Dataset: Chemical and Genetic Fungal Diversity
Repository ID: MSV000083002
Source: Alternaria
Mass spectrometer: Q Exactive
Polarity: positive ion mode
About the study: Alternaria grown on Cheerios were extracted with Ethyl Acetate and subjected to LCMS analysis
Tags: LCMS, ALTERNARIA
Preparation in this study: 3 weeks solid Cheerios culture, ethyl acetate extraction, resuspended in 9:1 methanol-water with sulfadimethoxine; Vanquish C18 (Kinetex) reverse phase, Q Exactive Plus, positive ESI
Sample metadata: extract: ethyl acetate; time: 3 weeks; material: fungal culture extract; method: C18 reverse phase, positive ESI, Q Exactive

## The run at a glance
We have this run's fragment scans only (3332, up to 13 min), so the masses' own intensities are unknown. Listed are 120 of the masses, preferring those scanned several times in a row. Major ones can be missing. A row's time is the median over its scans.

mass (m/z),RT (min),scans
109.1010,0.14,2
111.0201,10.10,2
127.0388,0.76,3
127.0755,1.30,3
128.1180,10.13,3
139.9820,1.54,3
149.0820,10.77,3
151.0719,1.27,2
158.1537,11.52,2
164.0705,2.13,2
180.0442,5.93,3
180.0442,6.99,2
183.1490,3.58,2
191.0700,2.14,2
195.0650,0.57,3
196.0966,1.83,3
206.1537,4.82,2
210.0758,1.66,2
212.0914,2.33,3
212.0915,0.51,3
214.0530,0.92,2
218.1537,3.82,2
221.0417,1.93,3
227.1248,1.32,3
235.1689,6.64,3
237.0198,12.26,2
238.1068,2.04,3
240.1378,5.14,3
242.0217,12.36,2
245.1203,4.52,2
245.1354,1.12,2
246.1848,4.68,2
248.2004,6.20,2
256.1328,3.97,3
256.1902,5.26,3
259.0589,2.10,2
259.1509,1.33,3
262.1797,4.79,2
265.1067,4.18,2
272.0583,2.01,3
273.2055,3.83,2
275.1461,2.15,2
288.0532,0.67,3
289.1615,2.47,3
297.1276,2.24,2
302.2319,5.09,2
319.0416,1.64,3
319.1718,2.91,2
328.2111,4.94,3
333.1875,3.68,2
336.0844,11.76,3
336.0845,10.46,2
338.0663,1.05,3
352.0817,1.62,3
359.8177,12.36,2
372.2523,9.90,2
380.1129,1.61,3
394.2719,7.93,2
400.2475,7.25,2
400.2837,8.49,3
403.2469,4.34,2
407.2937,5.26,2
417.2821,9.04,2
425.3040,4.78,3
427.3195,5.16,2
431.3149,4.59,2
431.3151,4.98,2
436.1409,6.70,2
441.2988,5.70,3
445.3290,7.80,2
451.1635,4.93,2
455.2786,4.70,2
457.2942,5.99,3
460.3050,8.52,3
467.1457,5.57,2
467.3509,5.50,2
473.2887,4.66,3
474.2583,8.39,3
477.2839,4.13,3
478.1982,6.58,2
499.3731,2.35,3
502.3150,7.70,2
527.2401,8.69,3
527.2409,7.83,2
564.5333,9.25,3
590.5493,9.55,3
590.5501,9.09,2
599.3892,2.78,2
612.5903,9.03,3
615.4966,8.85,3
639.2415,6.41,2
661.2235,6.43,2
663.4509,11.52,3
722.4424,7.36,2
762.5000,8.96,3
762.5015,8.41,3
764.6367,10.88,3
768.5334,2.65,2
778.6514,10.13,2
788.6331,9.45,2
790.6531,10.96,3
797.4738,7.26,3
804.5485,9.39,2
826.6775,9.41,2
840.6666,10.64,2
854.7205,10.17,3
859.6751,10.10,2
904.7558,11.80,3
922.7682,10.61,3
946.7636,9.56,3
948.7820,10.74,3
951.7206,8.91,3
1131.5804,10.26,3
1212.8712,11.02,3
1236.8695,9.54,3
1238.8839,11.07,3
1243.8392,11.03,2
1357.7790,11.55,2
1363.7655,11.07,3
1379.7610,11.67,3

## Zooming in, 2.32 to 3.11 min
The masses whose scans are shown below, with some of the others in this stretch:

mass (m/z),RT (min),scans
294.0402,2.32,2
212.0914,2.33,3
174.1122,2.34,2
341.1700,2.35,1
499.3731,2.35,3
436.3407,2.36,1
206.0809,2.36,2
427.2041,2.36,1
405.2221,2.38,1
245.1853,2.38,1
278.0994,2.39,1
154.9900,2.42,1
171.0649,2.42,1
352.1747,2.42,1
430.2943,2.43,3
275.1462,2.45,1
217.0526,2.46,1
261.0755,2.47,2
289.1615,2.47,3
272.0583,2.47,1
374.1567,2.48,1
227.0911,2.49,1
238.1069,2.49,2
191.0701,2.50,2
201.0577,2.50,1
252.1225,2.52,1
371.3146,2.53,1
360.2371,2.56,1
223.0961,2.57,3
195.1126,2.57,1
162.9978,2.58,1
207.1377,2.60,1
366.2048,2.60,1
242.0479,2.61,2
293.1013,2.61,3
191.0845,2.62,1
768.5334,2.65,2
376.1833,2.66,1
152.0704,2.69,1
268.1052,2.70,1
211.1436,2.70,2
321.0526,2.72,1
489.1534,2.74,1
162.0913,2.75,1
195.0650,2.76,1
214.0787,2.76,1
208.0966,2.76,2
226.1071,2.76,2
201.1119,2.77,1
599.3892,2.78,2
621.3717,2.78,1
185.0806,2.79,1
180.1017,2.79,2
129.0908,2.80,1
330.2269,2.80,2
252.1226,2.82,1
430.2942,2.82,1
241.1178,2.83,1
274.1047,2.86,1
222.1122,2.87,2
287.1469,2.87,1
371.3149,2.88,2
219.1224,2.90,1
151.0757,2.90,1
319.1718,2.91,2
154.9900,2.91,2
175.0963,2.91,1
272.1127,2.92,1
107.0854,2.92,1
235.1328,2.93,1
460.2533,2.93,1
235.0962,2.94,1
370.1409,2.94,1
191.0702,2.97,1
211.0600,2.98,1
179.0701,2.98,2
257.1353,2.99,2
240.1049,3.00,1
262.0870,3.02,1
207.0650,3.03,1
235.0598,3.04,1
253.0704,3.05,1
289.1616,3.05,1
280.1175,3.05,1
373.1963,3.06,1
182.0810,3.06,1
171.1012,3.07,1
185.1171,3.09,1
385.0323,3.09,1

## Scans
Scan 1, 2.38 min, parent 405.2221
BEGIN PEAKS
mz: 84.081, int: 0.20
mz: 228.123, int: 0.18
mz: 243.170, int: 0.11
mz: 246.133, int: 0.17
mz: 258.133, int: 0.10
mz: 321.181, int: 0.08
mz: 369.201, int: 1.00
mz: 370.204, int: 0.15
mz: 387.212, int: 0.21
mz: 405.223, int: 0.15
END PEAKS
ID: Likely formula C18H32N2O8 ([M+H]+, ion C18H33N2O8+). Estimated probability 0.86. Likely class: Carboxylic acids and derivatives.

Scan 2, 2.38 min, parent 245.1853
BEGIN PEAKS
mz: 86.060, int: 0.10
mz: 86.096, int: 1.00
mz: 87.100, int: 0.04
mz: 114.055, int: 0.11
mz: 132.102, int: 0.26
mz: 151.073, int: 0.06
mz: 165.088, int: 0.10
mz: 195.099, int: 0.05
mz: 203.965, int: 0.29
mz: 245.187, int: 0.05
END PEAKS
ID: Fragment formulas: 132.102 C6H14NO2+, 114.055 C5H8NO2+, 86.096 C5H12N+. Likely formula C12H24N2O3 ([M+H]+, ion C12H25N2O3+). Estimated probability 0.93. Likely class: Carboxylic acids and derivatives.
Structure candidates for C12H24N2O3 [M+H]+, most likely first: Leucylleucine, CC(C)CC(N)C(=O)NC(CC(C)C)C(=O)O, p=14%; H-Leu-Ile-OH, CCC(C)C(NC(=O)C(N)CC(C)C)C(=O)O, p=3%; none of these, p=83%

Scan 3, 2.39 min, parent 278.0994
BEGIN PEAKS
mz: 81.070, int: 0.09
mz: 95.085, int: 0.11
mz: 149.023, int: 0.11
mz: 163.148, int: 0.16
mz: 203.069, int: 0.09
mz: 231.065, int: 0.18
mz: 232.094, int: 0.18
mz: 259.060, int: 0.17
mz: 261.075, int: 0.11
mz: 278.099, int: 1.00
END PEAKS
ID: Ion formula probably C12H17NNaO5+. A better scan would help confirm this. Estimated probability 0.79.

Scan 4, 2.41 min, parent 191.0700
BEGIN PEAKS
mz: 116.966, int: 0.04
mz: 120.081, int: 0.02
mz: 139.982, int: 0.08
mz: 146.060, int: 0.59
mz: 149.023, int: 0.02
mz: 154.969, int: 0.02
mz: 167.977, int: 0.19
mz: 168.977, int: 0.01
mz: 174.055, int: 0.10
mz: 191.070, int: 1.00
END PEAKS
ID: Ion formula C11H11O3+; adduct and structure open. A better scan would help confirm this.

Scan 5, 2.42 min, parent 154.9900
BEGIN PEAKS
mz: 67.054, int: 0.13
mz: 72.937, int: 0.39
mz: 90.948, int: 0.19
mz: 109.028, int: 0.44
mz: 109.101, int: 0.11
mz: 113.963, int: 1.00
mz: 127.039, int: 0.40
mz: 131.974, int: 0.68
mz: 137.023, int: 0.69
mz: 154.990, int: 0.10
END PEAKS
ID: Reads as iron adduct ion (FeC4H7N2O+). Estimated probability 0.93.

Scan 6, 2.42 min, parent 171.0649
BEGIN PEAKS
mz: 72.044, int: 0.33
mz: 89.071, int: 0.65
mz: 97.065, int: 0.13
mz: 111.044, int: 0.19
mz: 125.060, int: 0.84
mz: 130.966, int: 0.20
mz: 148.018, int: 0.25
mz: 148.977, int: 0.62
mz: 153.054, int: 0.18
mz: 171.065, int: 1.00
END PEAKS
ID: Likely formula C8H10O4 ([M+H]+, ion C8H11O4+).

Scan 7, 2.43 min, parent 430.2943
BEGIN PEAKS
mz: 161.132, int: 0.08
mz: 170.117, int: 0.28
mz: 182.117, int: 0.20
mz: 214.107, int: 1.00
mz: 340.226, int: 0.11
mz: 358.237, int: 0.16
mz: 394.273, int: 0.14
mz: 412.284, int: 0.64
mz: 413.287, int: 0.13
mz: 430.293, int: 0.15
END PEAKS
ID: Fragment formulas: 412.284 C26H38NO3+, 394.273 C26H36NO2+, 358.237 C22H32NO3+, 214.107 C10H16NO4+, 182.117 C10H16NO2+, 170.117 C9H16NO2+. C26H39NO4, [M+H]+, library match (level 2). SMILES CCC(C)c1c(O)c(C(=O)C2C3C(C)CC(C)CC3C=CC2C2(C)OC2C)c(O)n1C A positional isomer or stereoisomer could give the same spectrum.

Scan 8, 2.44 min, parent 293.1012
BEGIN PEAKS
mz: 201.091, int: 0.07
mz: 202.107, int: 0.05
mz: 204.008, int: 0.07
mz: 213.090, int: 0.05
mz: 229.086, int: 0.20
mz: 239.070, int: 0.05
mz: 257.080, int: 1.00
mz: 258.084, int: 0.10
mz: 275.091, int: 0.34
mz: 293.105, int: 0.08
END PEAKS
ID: Level 3: C15H16O6 | [M+H]+ | Altenuene or isomer | COc1cc(O)c2c(c1)C1=CC(O)C(O)CC1(C)OC2=O. Compound class: Benzopyrans.

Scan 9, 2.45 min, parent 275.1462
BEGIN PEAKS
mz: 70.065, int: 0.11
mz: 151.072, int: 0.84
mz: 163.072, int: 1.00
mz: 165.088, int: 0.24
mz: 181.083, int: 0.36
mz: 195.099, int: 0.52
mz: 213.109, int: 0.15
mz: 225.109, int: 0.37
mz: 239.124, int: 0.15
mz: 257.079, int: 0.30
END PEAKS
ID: Ion formula probably C9H19N6O4+. Estimated probability 0.61.
Structure candidates for C9H18N6O4 [M+H]+, most likely first: COCN(CO)c1nc(N)nc(N(CO)COC)n1 (in silico), p=9%; COCN(COC)c1nc(N)nc(N(CO)CO)n1, p=7%; COCNc1nc(NCOC)nc(N(CO)CO)n1, p=4%; none of these, p=80%

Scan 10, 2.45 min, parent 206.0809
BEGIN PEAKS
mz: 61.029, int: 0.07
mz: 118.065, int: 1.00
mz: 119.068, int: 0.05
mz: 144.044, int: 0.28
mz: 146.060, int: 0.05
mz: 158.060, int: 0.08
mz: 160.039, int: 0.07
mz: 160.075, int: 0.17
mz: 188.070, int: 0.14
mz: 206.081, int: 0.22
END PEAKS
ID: Tentatively 1-(3-indolyl)-2R,3-dihydroxypropan-1-one, O=C(c1c[nH]c2ccccc12)C(O)CO (C11H11NO3, [M+H]+). Estimated probability 0.70. Likely class: Indoles and derivatives.
Structure candidates for C11H11NO3 [M+H]+, most likely first: 1-(3-indolyl)-2R,3-dihydroxypropan-1-one, O=C(c1c[nH]c2ccccc12)C(O)CO, p=70%; none of these, p=30%

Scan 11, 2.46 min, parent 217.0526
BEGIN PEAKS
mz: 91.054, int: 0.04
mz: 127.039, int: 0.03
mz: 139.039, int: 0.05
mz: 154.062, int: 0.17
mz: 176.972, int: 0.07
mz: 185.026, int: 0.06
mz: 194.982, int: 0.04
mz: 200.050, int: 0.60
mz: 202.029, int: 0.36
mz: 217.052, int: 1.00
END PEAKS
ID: Level 3: related to the [M+H]+ ion of Methiocarb-sulfoxide phenol, Cc1cc(O)cc(C)c1S(C)=O, with +O2 (+31.9898 Da). That gives C9H12O4S ([M+H]+). Reads as two more oxygens. The scaffold is a hypothesis.

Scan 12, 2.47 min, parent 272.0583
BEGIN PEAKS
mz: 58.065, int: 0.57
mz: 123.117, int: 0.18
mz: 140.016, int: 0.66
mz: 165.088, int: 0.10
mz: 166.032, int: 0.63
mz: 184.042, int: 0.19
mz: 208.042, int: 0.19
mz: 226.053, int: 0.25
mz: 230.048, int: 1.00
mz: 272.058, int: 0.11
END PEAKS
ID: Likely formula C11H13NO5S ([M+H]+, ion C11H14NO5S+). Estimated probability 0.98.

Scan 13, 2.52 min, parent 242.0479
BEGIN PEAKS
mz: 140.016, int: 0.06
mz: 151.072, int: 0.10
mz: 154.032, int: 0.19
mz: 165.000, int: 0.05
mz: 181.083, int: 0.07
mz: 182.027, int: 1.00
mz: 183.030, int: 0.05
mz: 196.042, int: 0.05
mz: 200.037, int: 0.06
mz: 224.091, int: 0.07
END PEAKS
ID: Peaks explained: 200.037 C8H10NO3S+, 182.027 C8H8NO2S+, 154.032 C7H8NOS+, 140.016 C6H6NOS+. Likely formula C10H11NO4S ([M+H]+, ion C10H12NO4S+). Estimated probability 0.98.
Structure candidates for C10H11NO4S [M+H]+, most likely first: 2-(5-acetamido-2-hydroxyphenyl)sulfanylacetic acid, CC(=O)Nc1ccc(O)c(SCC(=O)O)c1, p=15%; CC(=O)Nc1cc(SCC(=O)O)ccc1O (in silico), p=9%; none of these, p=76%

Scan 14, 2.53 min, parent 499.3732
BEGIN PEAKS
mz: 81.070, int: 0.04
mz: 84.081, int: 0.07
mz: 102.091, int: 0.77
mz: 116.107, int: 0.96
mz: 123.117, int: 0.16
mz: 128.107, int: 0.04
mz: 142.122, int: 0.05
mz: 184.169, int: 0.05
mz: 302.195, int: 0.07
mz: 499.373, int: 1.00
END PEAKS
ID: Likely formula C27H50N2O6 ([M+H]+, ion C27H51N2O6+). Estimated probability 0.97.

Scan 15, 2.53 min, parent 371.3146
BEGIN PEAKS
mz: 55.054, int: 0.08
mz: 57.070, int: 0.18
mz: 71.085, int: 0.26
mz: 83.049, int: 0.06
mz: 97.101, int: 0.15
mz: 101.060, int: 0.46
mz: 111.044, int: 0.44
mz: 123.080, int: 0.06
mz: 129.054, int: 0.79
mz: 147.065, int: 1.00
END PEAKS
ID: Peaks explained: 147.065 C6H11O4+, 129.054 C6H9O3+, 111.044 C6H7O2+, 101.060 C5H9O2+, 71.085 C5H11+, 57.070 C4H9+. [M+H]+ of C22H42O4. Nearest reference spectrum Di(2-ethylhexyl) adipate, O(CC(CC)CCCC)C(=O)CCCCC(=O)OCC(CC)CCCC; the fit is partial, so an isomer is as likely. Class: Lipids and lipid-like molecules > Fatty Acyls.

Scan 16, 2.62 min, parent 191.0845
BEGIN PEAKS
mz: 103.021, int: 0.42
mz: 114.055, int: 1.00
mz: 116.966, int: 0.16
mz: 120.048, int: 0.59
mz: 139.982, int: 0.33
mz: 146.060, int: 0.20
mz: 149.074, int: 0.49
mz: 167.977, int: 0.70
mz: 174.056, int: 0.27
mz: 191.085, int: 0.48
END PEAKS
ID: Likely formula C7H14N2O2S ([M+H]+, ion C7H15N2O2S+). Estimated probability 0.82. Likely class: Carboxylic acids and derivatives.
Structure candidates for C7H14N2O2S [M+H]+, most likely first: S-[2-(3-aminopropanoylamino)ethyl] ethanethioate, CC(=O)SCCNC(=O)CCN, p=18%; CC(=O)NCCC(=O)SCCN (in silico), p=3%; none of these, p=79%

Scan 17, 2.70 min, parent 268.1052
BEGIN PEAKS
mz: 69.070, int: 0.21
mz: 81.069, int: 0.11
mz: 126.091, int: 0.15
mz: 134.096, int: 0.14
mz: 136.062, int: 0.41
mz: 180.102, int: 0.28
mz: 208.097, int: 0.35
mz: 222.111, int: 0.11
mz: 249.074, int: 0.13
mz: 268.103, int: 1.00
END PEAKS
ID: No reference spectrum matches. No formula scored well. Fragments with one fitting formula: 136.062 C5H6N5+, 134.096 C9H12N+, 126.091 C7H12NO+, 81.069 C6H9+, 69.070 C5H9+. Possible markers: 136.062 (protonated adenine).

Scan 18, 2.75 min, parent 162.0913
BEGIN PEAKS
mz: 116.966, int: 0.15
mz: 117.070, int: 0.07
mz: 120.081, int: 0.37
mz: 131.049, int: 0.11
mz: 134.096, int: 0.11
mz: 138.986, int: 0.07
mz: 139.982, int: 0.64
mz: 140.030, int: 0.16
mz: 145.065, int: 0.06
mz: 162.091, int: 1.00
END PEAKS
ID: Ion formula probably C10H12NO+.

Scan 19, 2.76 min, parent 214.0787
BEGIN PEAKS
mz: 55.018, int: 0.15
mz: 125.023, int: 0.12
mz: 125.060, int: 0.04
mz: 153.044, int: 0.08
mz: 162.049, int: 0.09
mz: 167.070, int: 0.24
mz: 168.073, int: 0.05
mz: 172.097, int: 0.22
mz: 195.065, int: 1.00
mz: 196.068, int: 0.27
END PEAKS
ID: Likely formula C10H12O5 ([M+H]+, ion C10H13O5+). What was isolated is the M+1 isotope of that ion. Estimated probability 0.92.

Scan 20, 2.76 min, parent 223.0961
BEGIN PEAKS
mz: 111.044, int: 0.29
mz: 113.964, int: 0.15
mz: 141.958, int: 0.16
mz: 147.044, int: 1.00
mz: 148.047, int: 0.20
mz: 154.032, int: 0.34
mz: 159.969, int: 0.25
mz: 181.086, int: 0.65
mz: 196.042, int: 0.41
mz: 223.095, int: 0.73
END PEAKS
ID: Assigned ions: 181.086 C10H13O3+, 147.044 C9H7O2+, 111.044 C6H7O2+. Likely formula C12H14O4 ([M+H]+, ion C12H15O4+). Estimated probability 0.91.

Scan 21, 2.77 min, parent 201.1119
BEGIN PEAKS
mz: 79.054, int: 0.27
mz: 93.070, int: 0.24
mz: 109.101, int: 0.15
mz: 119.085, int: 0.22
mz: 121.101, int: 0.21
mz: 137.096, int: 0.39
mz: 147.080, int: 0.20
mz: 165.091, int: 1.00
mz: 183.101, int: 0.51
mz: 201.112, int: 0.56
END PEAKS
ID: Ion formula C10H17O4+; adduct and structure open. Estimated probability 1.00.

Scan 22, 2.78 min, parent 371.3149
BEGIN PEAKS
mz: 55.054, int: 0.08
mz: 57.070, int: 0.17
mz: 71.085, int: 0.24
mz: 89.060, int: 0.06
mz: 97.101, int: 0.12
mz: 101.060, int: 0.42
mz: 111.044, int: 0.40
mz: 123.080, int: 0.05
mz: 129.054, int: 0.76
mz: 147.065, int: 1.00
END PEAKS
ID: Tentative: Di(2-ethylhexyl) adipate (C22H42O4, [M+H]+), C(OC(=O)CCCCC(=O)OCC(CC)CCCC)C(CC)CCCC, or a close isomer. (Lipids and lipid-like molecules / Fatty Acyls)

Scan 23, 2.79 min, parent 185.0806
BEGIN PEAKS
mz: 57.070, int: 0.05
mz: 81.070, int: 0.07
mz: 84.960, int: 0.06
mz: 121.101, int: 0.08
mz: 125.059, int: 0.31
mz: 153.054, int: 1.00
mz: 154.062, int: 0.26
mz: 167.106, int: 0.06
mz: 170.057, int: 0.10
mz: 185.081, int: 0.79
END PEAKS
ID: Losses: CH4O (methanol) to 153.054. Formula C9H12O4, ion [M+H]+. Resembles 3,4,5-Trimethoxyphenol (COc1cc(O)cc(OC)c1OC) but not peak for peak; possibly an isomer. Belongs to Phenols.

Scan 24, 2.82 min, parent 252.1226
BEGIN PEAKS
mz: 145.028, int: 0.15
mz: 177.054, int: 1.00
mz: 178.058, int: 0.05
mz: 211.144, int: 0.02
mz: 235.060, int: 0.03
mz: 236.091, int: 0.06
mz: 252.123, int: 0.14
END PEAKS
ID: Fragment formulas: 236.091 C12H14NO4+, 177.054 C10H9O3+. Ion formula C13H18NO4+; adduct and structure open. Estimated probability 0.98. Likely class: Cinnamic acids and derivatives.

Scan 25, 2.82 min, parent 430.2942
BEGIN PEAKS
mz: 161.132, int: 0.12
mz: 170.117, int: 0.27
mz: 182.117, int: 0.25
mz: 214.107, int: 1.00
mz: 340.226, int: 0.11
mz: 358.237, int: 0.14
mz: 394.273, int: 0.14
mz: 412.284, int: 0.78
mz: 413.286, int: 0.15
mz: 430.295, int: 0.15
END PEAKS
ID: [M+H]+ of C26H39NO4; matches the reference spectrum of CCC(C)c1c(O)c(C(=O)C2C3C(C)CC(C)CC3C=CC2C2(C)OC2C)c(O)n1C. Stereochemistry is not determined.

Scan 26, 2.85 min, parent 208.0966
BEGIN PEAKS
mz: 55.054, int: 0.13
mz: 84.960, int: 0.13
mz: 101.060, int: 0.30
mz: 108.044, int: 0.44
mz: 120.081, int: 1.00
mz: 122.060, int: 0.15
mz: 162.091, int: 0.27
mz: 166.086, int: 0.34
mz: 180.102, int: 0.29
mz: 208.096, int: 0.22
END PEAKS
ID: Ion formula C11H14NO3+; adduct and structure open. Estimated probability 0.99.

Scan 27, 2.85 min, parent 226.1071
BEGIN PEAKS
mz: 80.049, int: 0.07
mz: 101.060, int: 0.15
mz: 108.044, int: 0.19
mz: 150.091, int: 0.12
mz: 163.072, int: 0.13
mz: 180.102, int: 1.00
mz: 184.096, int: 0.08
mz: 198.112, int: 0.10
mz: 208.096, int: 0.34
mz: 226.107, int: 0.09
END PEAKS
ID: Ion formula C11H16NO4+; adduct and structure open. Estimated probability 1.00.

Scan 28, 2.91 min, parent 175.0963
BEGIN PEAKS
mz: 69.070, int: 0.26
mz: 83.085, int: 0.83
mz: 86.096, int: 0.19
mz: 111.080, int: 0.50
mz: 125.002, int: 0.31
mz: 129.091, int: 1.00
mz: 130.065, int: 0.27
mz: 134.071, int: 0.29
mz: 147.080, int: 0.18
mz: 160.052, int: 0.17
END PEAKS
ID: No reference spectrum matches. No formula scored well. Precursor loses CH2O2 to 129.091, CH2O2 + H2O to 111.080. Fragments with one fitting formula: 134.071 C7H8N3+, 130.065 C9H8N+, 129.091 C7H13O2+, 111.080 C7H11O+, 83.085 C6H11+. Possible markers: 130.065 (indole methylene).

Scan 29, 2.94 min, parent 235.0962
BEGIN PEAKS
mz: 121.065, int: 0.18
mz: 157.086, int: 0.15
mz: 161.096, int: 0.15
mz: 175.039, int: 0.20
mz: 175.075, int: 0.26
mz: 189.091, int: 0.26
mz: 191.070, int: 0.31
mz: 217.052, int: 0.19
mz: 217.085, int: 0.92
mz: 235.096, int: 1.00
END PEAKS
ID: Assigned ions: 217.085 C13H13O3+, 191.070 C11H11O3+, 189.091 C12H13O2+. Best formula C13H14O4 as [M+H]+; not identified further.

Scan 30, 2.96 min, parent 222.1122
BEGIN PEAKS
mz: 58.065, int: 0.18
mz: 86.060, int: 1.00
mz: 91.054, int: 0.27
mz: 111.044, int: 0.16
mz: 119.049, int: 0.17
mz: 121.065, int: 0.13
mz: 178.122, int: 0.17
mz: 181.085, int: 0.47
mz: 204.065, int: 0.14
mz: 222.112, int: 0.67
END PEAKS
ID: Fragment formulas: 181.085 C10H13O3+, 91.054 C7H7+, 86.060 C4H8NO+. Ion formula C12H16NO3+; adduct and structure open. Estimated probability 0.98.

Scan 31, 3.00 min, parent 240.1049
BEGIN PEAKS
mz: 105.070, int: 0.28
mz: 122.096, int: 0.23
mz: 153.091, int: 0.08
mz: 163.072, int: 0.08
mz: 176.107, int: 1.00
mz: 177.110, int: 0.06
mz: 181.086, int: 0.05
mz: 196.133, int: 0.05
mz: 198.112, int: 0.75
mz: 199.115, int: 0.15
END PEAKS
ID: Likely formula C12H17NO2S ([M+H]+, ion C12H18NO2S+). Estimated probability 0.96. Likely class: Benzene and substituted derivatives.
Structure candidates for C12H17NO2S [M+H]+, most likely first: C[S+]([O-])CCC(=O)NCCc1ccccc1 (in silico), p=19%; none of these, p=81%

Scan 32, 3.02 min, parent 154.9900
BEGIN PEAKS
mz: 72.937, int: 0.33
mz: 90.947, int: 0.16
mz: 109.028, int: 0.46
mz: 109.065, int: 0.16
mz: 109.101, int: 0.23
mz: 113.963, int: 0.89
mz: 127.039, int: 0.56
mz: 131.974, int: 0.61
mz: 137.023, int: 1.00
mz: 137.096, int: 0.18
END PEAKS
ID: Reads as iron adduct ion (FeC4H7N2O+). Estimated probability 0.93.

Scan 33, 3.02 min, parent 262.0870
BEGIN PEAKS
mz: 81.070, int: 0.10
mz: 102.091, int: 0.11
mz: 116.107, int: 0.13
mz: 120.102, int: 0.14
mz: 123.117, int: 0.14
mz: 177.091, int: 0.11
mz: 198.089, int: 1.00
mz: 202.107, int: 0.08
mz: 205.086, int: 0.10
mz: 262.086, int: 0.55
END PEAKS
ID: Comes out with scan 31, and together they fit one molecule, C12H17NO2S, as [M+H]+ there and [M+Na]+ here. That would make the ion C12H17NNaO2S+.

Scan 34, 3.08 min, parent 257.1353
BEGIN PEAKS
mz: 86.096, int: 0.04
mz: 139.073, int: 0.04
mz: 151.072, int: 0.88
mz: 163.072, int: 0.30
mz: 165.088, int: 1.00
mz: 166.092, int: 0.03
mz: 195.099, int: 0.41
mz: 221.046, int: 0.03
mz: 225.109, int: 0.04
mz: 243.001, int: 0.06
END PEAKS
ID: Ion formula probably C9H17N6O3+. Estimated probability 0.64.
Structure candidates for C9H16N6O3 [M+H]+, most likely first: COCNc1nc(NCC=O)nc(NCOC)n1, p=11%; N-[4,6-bis(methoxymethylamino)-1,3,5-triazin-2-yl]acetamide, COCNc1nc(NCOC)nc(NC(C)=O)n1, p=5%; none of these, p=84%

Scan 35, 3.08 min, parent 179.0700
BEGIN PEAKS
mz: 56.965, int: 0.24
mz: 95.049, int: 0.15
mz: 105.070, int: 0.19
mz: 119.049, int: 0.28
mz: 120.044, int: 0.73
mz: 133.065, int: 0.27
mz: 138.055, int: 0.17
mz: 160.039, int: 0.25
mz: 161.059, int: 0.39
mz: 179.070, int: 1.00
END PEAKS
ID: Likely formula C10H10O3 ([M+H]+, ion C10H11O3+).

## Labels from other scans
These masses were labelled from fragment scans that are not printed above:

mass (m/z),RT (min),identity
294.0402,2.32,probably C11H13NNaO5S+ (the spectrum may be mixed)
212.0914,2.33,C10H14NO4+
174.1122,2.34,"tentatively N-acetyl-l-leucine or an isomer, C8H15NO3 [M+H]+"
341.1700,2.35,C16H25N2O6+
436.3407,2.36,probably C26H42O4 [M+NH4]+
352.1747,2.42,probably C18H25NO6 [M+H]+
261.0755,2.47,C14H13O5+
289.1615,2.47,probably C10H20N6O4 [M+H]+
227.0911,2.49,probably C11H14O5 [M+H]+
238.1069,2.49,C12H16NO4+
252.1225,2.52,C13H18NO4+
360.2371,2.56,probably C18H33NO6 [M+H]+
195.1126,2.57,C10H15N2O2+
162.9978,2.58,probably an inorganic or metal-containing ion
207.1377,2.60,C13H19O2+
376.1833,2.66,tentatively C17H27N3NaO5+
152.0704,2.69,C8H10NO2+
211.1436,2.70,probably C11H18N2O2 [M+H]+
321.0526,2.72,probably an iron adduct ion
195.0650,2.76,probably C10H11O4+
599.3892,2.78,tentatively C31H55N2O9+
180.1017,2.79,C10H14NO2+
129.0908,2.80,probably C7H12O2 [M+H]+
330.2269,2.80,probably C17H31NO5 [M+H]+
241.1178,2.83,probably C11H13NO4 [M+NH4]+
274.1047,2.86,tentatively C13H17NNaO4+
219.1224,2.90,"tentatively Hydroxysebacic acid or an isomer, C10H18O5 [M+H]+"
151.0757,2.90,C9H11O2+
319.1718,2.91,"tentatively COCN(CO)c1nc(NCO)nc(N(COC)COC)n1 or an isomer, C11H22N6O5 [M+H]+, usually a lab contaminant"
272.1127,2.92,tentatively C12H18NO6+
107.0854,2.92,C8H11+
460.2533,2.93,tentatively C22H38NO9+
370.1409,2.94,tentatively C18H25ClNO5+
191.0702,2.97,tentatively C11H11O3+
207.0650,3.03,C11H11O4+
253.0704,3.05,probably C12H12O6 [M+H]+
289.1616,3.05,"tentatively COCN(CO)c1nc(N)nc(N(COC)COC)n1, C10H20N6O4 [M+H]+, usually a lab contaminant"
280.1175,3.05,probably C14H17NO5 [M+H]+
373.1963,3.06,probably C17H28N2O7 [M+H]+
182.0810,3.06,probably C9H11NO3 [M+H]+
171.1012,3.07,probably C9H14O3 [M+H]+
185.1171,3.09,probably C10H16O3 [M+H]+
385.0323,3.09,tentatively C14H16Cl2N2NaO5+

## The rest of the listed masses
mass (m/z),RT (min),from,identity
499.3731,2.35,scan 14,probably C27H50N2O6 [M+H]+
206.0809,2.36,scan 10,"tentatively 1-(3-indolyl)-2R,3-dihydroxypropan-1-one, C11H11NO3 [M+H]+"
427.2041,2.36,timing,probably [M+Na]+ of the molecule that gives 405.2221 (C18H32N2O8)
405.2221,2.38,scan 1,probably C18H32N2O8 [M+H]+
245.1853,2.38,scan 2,probably C12H24N2O3 [M+H]+
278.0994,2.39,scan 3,tentatively C12H17NNaO5+
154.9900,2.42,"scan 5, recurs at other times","probably an iron adduct ion (perhaps background, or a peak's tail)"
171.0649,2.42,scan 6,probably C8H10O4 [M+H]+
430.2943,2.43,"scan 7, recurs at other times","putatively CCC(C)c1c(O)c(C(=O)C2C3C(C)CC(C)CC3C=CC2C2(C)OC2C)c(O)n1C, C26H39NO4 [M+H]+ (perhaps background, or a peak's tail)"
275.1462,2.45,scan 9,tentatively C9H19N6O4+
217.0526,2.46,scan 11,probably C9H12O4S [M+H]+
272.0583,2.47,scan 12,probably C11H13NO5S [M+H]+
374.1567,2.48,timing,probably [M+Na]+ of the molecule that gives 352.1747 (C18H25NO6)
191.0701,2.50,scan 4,probably C11H11O3+
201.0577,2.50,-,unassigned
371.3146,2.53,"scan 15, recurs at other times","tentatively Di(2-ethylhexyl) adipate or an isomer, C22H42O4 [M+H]+, usually a lab contaminant (perhaps background, or a peak's tail)"
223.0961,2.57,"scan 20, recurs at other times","probably C12H14O4 [M+H]+ (perhaps background, or a peak's tail)"
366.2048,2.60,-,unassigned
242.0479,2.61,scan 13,probably C10H11NO4S [M+H]+
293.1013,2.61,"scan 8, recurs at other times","tentatively Altenuene or an isomer, C15H16O6 [M+H]+ (perhaps background, or a peak's tail)"
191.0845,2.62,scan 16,probably C7H14N2O2S [M+H]+
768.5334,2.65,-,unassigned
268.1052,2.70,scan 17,unassigned
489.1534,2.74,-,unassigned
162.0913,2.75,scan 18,tentatively C10H12NO+
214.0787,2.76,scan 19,perhaps an isotope peak of C10H13O5+
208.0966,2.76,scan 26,C11H14NO3+
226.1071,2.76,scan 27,C11H16NO4+
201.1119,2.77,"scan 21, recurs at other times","C10H17O4+ (perhaps background, or a peak's tail)"
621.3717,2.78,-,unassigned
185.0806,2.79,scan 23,"tentatively 3,4,5-Trimethoxyphenol or an isomer, C9H12O4 [M+H]+"
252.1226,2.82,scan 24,C13H18NO4+
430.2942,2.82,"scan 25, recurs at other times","putatively CCC(C)c1c(O)c(C(=O)C2C3C(C)CC(C)CC3C=CC2C2(C)OC2C)c(O)n1C, C26H39NO4 [M+H]+ (perhaps background, or a peak's tail)"
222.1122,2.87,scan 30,C12H16NO3+
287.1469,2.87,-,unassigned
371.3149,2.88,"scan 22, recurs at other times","tentatively Di(2-ethylhexyl) adipate or an isomer, C22H42O4 [M+H]+, usually a lab contaminant (perhaps background, or a peak's tail)"
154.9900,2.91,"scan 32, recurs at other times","probably an iron adduct ion (perhaps background, or a peak's tail)"
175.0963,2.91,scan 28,unassigned
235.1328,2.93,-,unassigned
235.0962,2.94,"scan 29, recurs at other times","probably C13H14O4 [M+H]+ (perhaps background, or a peak's tail)"
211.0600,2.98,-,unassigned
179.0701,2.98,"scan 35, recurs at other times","probably C10H10O3 [M+H]+ (perhaps background, or a peak's tail)"
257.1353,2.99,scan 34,tentatively C9H17N6O3+
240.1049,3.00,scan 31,probably C12H17NO2S [M+H]+
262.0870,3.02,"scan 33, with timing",probably [M+Na]+ of the molecule that gives 240.1049 (C12H17NO2S)
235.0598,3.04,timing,probably [M+H-H2O]+ of the molecule that gives 253.0704 (C12H12O6)

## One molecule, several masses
- At 2.38 min, 2 masses probably come from one molecule, C18H32N2O8: 405.2221 [M+H]+ and 427.2041 [M+Na]+.
- At 2.42 min, 2 masses probably come from one molecule, C18H25NO6: 352.1747 [M+H]+ and 374.1567 [M+Na]+.
- At 3.00 min, 2 masses probably come from one molecule, C12H17NO2S: 240.1049 [M+H]+ and 262.0870 [M+Na]+.
- At 3.05 min, 2 masses probably come from one molecule, C12H12O6: 253.0704 [M+H]+ and 235.0598 [M+H-H2O]+.